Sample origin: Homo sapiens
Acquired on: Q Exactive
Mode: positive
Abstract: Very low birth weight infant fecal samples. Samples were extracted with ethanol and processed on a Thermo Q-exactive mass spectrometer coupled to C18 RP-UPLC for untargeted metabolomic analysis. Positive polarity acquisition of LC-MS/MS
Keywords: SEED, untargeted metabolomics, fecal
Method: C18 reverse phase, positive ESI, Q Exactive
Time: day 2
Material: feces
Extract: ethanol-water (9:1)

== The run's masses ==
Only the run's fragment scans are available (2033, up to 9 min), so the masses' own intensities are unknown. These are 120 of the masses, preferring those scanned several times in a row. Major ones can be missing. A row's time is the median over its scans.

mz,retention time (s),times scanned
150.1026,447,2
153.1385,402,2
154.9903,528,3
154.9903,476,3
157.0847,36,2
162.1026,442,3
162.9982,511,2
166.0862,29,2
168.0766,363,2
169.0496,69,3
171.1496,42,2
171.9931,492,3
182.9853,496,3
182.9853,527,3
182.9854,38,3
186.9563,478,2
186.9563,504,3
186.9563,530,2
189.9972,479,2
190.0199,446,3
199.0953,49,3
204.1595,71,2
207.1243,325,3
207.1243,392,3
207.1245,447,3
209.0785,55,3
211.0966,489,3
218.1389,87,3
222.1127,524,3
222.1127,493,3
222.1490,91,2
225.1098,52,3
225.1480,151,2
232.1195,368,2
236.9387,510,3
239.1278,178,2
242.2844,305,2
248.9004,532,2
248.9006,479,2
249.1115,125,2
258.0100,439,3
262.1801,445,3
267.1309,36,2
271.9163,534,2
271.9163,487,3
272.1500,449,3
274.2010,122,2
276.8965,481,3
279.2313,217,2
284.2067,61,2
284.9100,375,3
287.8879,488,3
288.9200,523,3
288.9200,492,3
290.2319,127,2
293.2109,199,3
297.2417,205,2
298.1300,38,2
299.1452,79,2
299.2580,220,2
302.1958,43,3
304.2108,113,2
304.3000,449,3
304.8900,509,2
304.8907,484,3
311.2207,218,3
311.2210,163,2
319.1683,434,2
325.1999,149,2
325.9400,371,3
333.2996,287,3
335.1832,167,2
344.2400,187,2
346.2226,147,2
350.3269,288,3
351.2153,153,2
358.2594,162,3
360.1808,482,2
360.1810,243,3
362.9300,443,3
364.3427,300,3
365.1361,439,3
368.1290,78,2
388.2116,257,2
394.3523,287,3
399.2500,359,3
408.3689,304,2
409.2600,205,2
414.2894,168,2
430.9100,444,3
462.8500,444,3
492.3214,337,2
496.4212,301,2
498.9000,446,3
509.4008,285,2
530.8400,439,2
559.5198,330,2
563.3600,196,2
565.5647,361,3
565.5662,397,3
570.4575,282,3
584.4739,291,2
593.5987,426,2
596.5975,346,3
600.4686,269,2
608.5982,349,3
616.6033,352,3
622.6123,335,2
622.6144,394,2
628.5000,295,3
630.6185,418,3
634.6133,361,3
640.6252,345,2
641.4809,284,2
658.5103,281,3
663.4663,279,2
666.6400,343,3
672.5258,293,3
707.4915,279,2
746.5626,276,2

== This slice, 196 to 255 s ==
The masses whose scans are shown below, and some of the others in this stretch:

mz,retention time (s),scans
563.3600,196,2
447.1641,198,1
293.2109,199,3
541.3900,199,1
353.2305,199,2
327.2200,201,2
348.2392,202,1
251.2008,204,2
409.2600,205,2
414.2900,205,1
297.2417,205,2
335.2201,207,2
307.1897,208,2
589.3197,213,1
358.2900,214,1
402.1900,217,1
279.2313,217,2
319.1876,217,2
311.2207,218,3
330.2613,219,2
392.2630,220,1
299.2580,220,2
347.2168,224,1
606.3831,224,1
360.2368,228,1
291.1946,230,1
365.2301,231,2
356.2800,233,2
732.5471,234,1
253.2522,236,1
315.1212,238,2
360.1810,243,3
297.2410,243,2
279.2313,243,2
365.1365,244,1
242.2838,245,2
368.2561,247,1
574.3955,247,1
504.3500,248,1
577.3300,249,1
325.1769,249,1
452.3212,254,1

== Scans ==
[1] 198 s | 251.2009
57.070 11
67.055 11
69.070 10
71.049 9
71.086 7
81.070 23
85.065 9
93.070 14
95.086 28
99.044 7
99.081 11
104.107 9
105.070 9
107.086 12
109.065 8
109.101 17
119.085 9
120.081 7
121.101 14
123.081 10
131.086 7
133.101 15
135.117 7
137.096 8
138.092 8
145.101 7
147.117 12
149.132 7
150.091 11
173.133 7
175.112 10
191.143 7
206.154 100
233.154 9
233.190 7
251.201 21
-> Likely formula C16H26O2 ([M+H]+, ion C16H27O2+). (p = 0.90).
Peak assignments: 57.070 C4H9+; 67.055 C5H7+; 69.070 C5H9+; 71.049 C4H7O+; 71.086 C5H11+; 81.070 C6H9+; 85.065 C5H9O+; 93.070 C7H9+; 95.086 C7H11+; 99.044 C5H7O2+; 99.081 C6H11O+; 105.070 C8H9+; 107.086 C8H11+; 109.065 C7H9O+; 109.101 C8H13+; 119.085 C9H11+; 121.101 C9H13+; 123.081 C8H11O+; 131.086 C10H11+; 133.101 C10H13+; 135.117 C10H15+; 137.096 C9H13O+; 147.117 C11H15+; 149.132 C11H17+; 173.133 C13H17+; 191.143 C13H19O+ loss of C3H8O; 233.190 C16H25O+ loss of H2O; 251.201 C16H27O2+ (precursor)

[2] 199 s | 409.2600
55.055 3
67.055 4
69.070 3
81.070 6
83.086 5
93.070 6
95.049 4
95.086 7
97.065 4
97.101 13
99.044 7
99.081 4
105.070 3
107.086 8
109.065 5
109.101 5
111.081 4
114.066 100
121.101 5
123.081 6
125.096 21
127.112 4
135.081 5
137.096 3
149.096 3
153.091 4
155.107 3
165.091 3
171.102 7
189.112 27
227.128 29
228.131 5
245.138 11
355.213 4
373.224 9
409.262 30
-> By mass alone: 135.081 C9H11O+, 109.101 C8H13+, 107.086 C8H11+, 99.044 C5H7O2+, 97.101 C7H13+, 95.086 C7H11+, 93.070 C7H9+, 83.086 C6H11+, 81.070 C6H9+.

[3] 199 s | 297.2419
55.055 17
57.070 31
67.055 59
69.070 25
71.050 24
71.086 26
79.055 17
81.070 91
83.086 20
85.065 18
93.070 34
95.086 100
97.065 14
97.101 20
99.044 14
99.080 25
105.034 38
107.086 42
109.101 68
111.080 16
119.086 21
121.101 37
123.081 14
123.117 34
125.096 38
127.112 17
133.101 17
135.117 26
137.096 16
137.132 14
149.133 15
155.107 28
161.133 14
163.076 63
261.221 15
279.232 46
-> Ion formula C18H33O3+; adduct and structure open. A better scan would help confirm this. (p = 0.97).
Peak assignments: 55.055 C4H7+; 57.070 C4H9+; 67.055 C5H7+; 69.070 C5H9+; 71.050 C4H7O+; 71.086 C5H11+; 79.055 C6H7+; 81.070 C6H9+; 83.086 C6H11+; 85.065 C5H9O+; 93.070 C7H9+; 95.086 C7H11+; 97.065 C6H9O+; 97.101 C7H13+; 99.044 C5H7O2+; 99.080 C6H11O+; 105.034 C7H5O+; 107.086 C8H11+; 109.101 C8H13+; 111.080 C7H11O+; 119.086 C9H11+; 121.101 C9H13+; 123.081 C8H11O+; 123.117 C9H15+; 125.096 C8H13O+; 127.112 C8H15O+; 133.101 C10H13+; 135.117 C10H15+; 137.096 C9H13O+; 137.132 C10H17+; 149.133 C11H17+; 155.107 C9H15O2+; 161.133 C12H17+; 261.221 C18H29O+ loss of 2 H2O; 279.232 C18H31O2+ loss of H2O

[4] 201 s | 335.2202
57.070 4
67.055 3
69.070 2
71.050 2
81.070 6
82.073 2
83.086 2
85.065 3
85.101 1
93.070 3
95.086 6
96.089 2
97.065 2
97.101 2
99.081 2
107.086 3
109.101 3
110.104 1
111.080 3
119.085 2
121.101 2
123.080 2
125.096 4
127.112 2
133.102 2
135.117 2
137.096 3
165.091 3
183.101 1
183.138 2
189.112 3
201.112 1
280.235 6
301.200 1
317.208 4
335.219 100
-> Tentative composition C18H32NaO4+. (p = 0.90).
Peak assignments: 57.070 C4H9+; 67.055 C5H7+; 69.070 C5H9+; 71.050 C4H7O+; 81.070 C6H9+; 83.086 C6H11+; 85.065 C5H9O+; 85.101 C6H13+; 93.070 C7H9+; 95.086 C7H11+; 97.065 C6H9O+; 97.101 C7H13+; 99.081 C6H11O+; 107.086 C8H11+; 109.101 C8H13+; 111.080 C7H11O+; 119.085 C9H11+; 121.101 C9H13+; 123.080 C8H11O+; 125.096 C8H13O+; 127.112 C8H15O+; 133.102 C10H13+; 135.117 C10H15+; 137.096 C9H13O+; 165.091 C10H13O2+; 183.101 C10H15O3+; 183.138 C11H19O2+; 189.112 C9H17O4+; 201.112 C10H17O4+; 317.208 C18H30NaO3+ loss of H2O; 335.219 C18H32NaO4+ (precursor)

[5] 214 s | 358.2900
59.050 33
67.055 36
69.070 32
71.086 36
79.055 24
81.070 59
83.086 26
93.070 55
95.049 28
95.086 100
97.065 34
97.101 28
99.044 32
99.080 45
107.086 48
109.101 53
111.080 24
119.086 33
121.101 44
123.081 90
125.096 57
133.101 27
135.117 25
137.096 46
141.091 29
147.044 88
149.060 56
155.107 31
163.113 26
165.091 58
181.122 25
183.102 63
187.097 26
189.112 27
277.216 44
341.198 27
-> By mass alone: 137.096 C9H13O+, 135.117 C10H15+, 133.101 C10H13+, 121.101 C9H13+, 119.086 C9H11+, 109.101 C8H13+, 107.086 C8H11+, 97.101 C7H13+, 95.086 C7H11+, 93.070 C7H9+, 83.086 C6H11+, 81.070 C6H9+, 79.055 C6H7+, 71.086 C5H11+, 69.070 C5H9+, 67.055 C5H7+, 59.050 C3H7O+.

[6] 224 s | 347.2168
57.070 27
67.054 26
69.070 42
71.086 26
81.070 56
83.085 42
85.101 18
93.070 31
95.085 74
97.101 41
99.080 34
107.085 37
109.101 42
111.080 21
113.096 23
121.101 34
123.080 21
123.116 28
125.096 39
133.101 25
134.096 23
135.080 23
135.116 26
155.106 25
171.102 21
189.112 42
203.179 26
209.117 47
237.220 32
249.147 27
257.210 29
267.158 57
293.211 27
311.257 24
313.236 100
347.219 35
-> Tentative composition C19H32NaO4+. A better scan would help confirm this. (p = 0.69).
Peak assignments: 57.070 C4H9+; 67.054 C5H7+; 69.070 C5H9+; 71.086 C5H11+; 81.070 C6H9+; 83.085 C6H11+; 85.101 C6H13+; 93.070 C7H9+; 95.085 C7H11+; 97.101 C7H13+; 99.080 C6H11O+; 107.085 C8H11+; 109.101 C8H13+; 111.080 C7H11O+; 113.096 C7H13O+; 121.101 C9H13+; 123.080 C8H11O+; 123.116 C9H15+; 125.096 C8H13O+; 133.101 C10H13+; 135.080 C9H11O+; 135.116 C10H15+; 155.106 C9H15O2+; 171.102 C9H15O3+; 189.112 C9H17O4+; 203.179 C15H23+; 209.117 C12H17O3+; 257.210 C15H29O3+ loss of C4H3NaO; 347.219 C19H32NaO4+ (precursor)

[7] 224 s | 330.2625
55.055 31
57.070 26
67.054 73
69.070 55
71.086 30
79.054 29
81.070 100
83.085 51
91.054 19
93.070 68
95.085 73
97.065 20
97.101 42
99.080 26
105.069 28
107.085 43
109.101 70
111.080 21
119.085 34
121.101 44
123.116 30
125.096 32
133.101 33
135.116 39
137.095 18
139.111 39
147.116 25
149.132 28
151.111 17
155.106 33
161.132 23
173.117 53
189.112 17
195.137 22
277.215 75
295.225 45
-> Tentative composition C18H36NO4+. A better scan would help confirm this. (p = 0.63).
Peak assignments: 55.055 C4H7+; 57.070 C4H9+; 67.054 C5H7+; 69.070 C5H9+; 71.086 C5H11+; 79.054 C6H7+; 81.070 C6H9+; 83.085 C6H11+; 91.054 C7H7+; 93.070 C7H9+; 95.085 C7H11+; 97.065 C6H9O+; 97.101 C7H13+; 99.080 C6H11O+; 105.069 C8H9+; 107.085 C8H11+; 109.101 C8H13+; 111.080 C7H11O+; 119.085 C9H11+; 121.101 C9H13+; 123.116 C9H15+; 125.096 C8H13O+; 133.101 C10H13+; 135.116 C10H15+; 137.095 C9H13O+; 139.111 C9H15O+; 147.116 C11H15+; 149.132 C11H17+; 151.111 C10H15O+; 155.106 C9H15O2+; 161.132 C12H17+; 173.117 C9H17O3+; 189.112 C9H17O4+; 277.215 C18H29O2+ loss of 2 H2O + NH3

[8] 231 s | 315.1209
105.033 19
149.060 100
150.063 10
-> [M+H]+ of C18H18O5, probably Diethylene glycol dibenzoate, O=C(OCCOCCOC(=O)c1ccccc1)c1ccccc1. (p = 0.84).
Peak assignments: 105.033 C7H5O+ benzoyl; 149.060 C9H9O2+ (*CCOC(=O)c1ccccc1)
Possible structures for C18H18O5 [M+H]+ (probability): 84% Diethylene glycol dibenzoate, O=C(OCCOCCOC(=O)c1ccccc1)c1ccccc1; 16% other

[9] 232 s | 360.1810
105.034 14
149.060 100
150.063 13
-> Tentative composition C20H26NO5+. (p = 0.53).
Peak assignments: 105.034 C7H5O+; 149.060 C9H9O2+

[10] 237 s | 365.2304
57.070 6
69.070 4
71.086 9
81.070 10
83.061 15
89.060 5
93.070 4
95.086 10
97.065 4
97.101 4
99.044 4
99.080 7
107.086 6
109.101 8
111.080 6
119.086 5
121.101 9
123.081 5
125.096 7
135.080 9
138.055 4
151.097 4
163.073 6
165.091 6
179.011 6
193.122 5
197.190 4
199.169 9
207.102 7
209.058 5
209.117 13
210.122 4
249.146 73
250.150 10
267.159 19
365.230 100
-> Tentative composition C21H33O5+. A better scan would help confirm this.

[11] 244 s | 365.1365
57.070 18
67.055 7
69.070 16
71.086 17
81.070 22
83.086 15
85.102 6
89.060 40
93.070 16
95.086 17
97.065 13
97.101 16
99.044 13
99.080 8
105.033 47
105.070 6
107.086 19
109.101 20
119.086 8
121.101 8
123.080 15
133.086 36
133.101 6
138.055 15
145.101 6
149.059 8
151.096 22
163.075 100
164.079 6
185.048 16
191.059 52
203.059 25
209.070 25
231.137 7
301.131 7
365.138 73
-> [M+Na]+ of C20H22O5; probably Di(propylene glycol) dibenzoate, CC(COCC(C)OC(=O)c1ccccc1)OC(=O)c1ccccc1 or a near isomer. This ion alone may not settle the call. (p = 0.74).
Peak assignments: 57.070 C4H9+; 67.055 C5H7+; 69.070 C5H9+; 71.086 C5H11+; 81.070 C6H9+; 83.086 C6H11+; 85.102 C6H13+; 93.070 C7H9+; 95.086 C7H11+; 97.065 C6H9O+; 97.101 C7H13+; 99.044 C5H7O2+; 99.080 C6H11O+; 105.033 C7H5O+; 105.070 C8H9+; 107.086 C8H11+; 109.101 C8H13+; 119.086 C9H11+; 121.101 C9H13+; 123.080 C8H11O+; 133.101 C10H13+; 145.101 C11H13+; 149.059 C9H9O2+; 151.096 C6H15O4+; 163.075 C10H11O2+; 231.137 C15H19O2+; 365.138 C20H22NaO5+ (precursor)

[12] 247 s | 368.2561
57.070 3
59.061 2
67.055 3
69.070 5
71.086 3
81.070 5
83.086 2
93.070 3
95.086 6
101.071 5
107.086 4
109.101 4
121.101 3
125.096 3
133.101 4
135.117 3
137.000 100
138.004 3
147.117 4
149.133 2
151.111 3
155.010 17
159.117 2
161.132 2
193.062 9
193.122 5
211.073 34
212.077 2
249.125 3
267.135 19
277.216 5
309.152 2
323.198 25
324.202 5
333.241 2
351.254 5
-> Tentative composition C17H39NO5P+. (p = 0.51).
Peak assignments: 69.070 C5H9+; 81.070 C6H9+; 95.086 C7H11+; 109.101 C8H13+; 137.000 C3H6O4P+; 155.010 C3H8O5P+; 193.062 C7H14O4P+; 193.122 C12H17O2+; 211.073 C7H16O5P+; 267.135 C11H24O5P+; 323.198 C15H32O5P+ loss of C2H7N

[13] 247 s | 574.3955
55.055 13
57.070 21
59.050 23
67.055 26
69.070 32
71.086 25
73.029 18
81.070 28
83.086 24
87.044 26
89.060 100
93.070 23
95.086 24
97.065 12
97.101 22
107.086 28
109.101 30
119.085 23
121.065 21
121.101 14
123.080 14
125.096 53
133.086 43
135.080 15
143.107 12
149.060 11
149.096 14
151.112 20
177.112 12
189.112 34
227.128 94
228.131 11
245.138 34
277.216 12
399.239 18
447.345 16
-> Tentative composition C30H56NO9+. A better scan would help confirm this. (p = 0.70).
Peak assignments: 55.055 C4H7+; 57.070 C4H9+; 59.050 C3H7O+; 67.055 C5H7+; 69.070 C5H9+; 71.086 C5H11+; 73.029 C3H5O2+; 81.070 C6H9+; 83.086 C6H11+; 87.044 C4H7O2+; 89.060 C4H9O2+; 93.070 C7H9+; 95.086 C7H11+; 97.065 C6H9O+; 97.101 C7H13+; 107.086 C8H11+; 109.101 C8H13+; 119.085 C9H11+; 121.065 C8H9O+; 121.101 C9H13+; 123.080 C8H11O+; 125.096 C8H13O+; 133.086 C6H13O3+; 135.080 C9H11O+; 143.107 C8H15O2+; 149.060 C9H9O2+; 149.096 C10H13O+; 151.112 C10H15O+; 177.112 C8H17O4+; 189.112 C9H17O4+; 227.128 C12H19O4+; 245.138 C12H21O5+; 277.216 C18H29O2+; 399.239 C21H35O7+; 447.345 C28H47O4+

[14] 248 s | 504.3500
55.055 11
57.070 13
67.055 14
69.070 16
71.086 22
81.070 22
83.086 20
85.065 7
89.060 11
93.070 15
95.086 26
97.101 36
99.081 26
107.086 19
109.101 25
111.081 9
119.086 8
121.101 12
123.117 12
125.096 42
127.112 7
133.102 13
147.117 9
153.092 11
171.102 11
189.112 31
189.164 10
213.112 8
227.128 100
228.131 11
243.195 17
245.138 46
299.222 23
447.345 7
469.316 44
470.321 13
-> Tentative composition C26H50NO8+.
Peak assignments: 55.055 C4H7+; 57.070 C4H9+; 67.055 C5H7+; 69.070 C5H9+; 71.086 C5H11+; 81.070 C6H9+; 83.086 C6H11+; 85.065 C5H9O+; 89.060 C4H9O2+; 93.070 C7H9+; 95.086 C7H11+; 97.101 C7H13+; 99.081 C6H11O+; 107.086 C8H11+; 109.101 C8H13+; 111.081 C7H11O+; 119.086 C9H11+; 121.101 C9H13+; 123.117 C9H15+; 125.096 C8H13O+; 127.112 C8H15O+; 133.102 C10H13+; 147.117 C11H15+; 153.092 C9H13O2+; 171.102 C9H15O3+; 189.112 C9H17O4+; 189.164 C14H21+; 213.112 C11H17O4+; 227.128 C12H19O4+; 243.195 C14H27O3+; 245.138 C12H21O5+; 299.222 C17H31O4+; 469.316 C26H45O7+ loss of H2O + NH3

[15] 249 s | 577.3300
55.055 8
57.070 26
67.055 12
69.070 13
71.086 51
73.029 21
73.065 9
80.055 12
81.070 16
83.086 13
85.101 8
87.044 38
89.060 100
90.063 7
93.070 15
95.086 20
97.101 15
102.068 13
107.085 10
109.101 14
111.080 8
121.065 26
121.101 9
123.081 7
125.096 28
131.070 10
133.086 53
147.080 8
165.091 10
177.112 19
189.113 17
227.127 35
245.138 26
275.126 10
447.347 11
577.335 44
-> Tentative composition C28H45N6O7+. This spectrum alone may not be enough to confirm it. (p = 0.54).
Peak assignments: 55.055 C4H7+; 57.070 C4H9+; 67.055 C5H7+; 69.070 C5H9+; 71.086 C5H11+; 73.029 C3H5O2+; 73.065 C4H9O+; 81.070 C6H9+; 83.086 C6H11+; 85.101 C6H13+; 87.044 C4H7O2+; 93.070 C7H9+; 95.086 C7H11+; 97.101 C7H13+; 107.085 C8H11+; 109.101 C8H13+; 111.080 C7H11O+; 121.065 C8H9O+; 121.101 C9H13+; 123.081 C8H11O+; 125.096 C8H13O+; 131.070 C6H11O3+; 147.080 C10H11O+; 165.091 C10H13O2+; 227.127 C12H19O4+; 275.126 C12H15N6O2+; 447.347 C24H43N6O2+; 577.335 C28H45N6O7+ (precursor)

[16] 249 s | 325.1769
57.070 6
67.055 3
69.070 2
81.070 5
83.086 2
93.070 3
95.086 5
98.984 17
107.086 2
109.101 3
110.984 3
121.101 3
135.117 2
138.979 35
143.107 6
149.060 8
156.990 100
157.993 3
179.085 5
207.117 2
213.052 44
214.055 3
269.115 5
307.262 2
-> Likely formula C14H29O6P ([M+H]+, ion C14H30O6P+). (p = 0.88).
Peak assignments: 57.070 C4H9+; 81.070 C6H9+; 95.086 C7H11+; 98.984 H4O4P+; 138.979 C2H4O5P+; 143.107 C8H15O2+; 149.060 C9H9O2+; 156.990 C2H6O6P+; 213.052 C6H14O6P+; 269.115 C10H22O6P+ loss of C4H8

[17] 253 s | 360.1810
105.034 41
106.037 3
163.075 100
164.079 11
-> Comes out with scan 11, and the two masses fit one molecule, C20H22O5, as [M+Na]+ there and [M+NH4]+ here. Tentatively Di(propylene glycol) dibenzoate, CC(COCC(C)OC(=O)c1ccccc1)OC(=O)c1ccccc1 (C20H22O5, [M+NH4]+). (p = 0.63). Class: Benzene and substituted derivatives.
Peak assignments: 105.034 C7H5O+; 163.075 C10H11O2+
Possible structures for C20H22O5 [M+NH4]+ (probability): 63% Di(propylene glycol) dibenzoate, CC(COCC(C)OC(=O)c1ccccc1)OC(=O)c1ccccc1; 14% 2-(2-benzoyloxypropoxy)propyl benzoate, CC(COC(=O)c1ccccc1)OCC(C)OC(=O)c1ccccc1; 6% 2-(1-benzoyloxypropan-2-yloxy)propyl benzoate, CC(COC(=O)c1ccccc1)OC(C)COC(=O)c1ccccc1; 4% 3-(3-benzoyloxypropoxy)propyl benzoate, O=C(OCCCOCCCOC(=O)c1ccccc1)c1ccccc1; 13% other

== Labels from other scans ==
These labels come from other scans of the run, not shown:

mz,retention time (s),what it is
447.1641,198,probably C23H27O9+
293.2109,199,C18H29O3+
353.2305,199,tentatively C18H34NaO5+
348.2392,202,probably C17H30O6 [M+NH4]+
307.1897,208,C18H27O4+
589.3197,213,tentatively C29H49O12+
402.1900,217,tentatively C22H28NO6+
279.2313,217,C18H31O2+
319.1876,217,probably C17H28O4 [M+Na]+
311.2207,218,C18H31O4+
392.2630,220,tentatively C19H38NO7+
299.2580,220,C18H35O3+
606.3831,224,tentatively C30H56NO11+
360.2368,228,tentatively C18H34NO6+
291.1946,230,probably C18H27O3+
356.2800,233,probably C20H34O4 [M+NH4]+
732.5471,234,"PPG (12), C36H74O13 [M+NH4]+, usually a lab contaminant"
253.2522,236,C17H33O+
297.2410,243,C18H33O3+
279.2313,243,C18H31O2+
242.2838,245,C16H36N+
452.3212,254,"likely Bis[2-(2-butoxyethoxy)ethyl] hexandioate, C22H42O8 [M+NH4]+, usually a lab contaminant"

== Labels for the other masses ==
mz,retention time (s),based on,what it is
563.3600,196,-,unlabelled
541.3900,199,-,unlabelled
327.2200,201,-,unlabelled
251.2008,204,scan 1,probably C16H26O2 [M+H]+
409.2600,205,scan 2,unlabelled
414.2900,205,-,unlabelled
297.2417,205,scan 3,probably C18H33O3+
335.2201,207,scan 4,tentatively C18H32NaO4+
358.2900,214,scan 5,unlabelled
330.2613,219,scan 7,tentatively C18H36NO4+
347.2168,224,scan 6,tentatively C19H32NaO4+
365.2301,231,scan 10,tentatively C21H33O5+
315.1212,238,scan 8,"likely Diethylene glycol dibenzoate, C18H18O5 [M+H]+, usually a lab contaminant"
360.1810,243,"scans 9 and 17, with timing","probably [M+NH4]+ of the molecule that gives 365.1365 (likely Di(propylene glycol) dibenzoate or an isomer), usually a lab contaminant"
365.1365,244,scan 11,"likely Di(propylene glycol) dibenzoate or an isomer, C20H22O5 [M+Na]+, usually a lab contaminant"
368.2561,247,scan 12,tentatively C17H39NO5P+
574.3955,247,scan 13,tentatively C30H56NO9+
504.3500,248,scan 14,tentatively C26H50NO8+
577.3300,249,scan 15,tentatively C28H45N6O7+
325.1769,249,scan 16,probably C14H29O6P [M+H]+

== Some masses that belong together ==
- At 244 s, 2 masses probably come from one molecule, likely Di(propylene glycol) dibenzoate or an isomer (C20H22O5), usually a lab contaminant: 365.1365 [M+Na]+ and 360.1810 [M+NH4]+.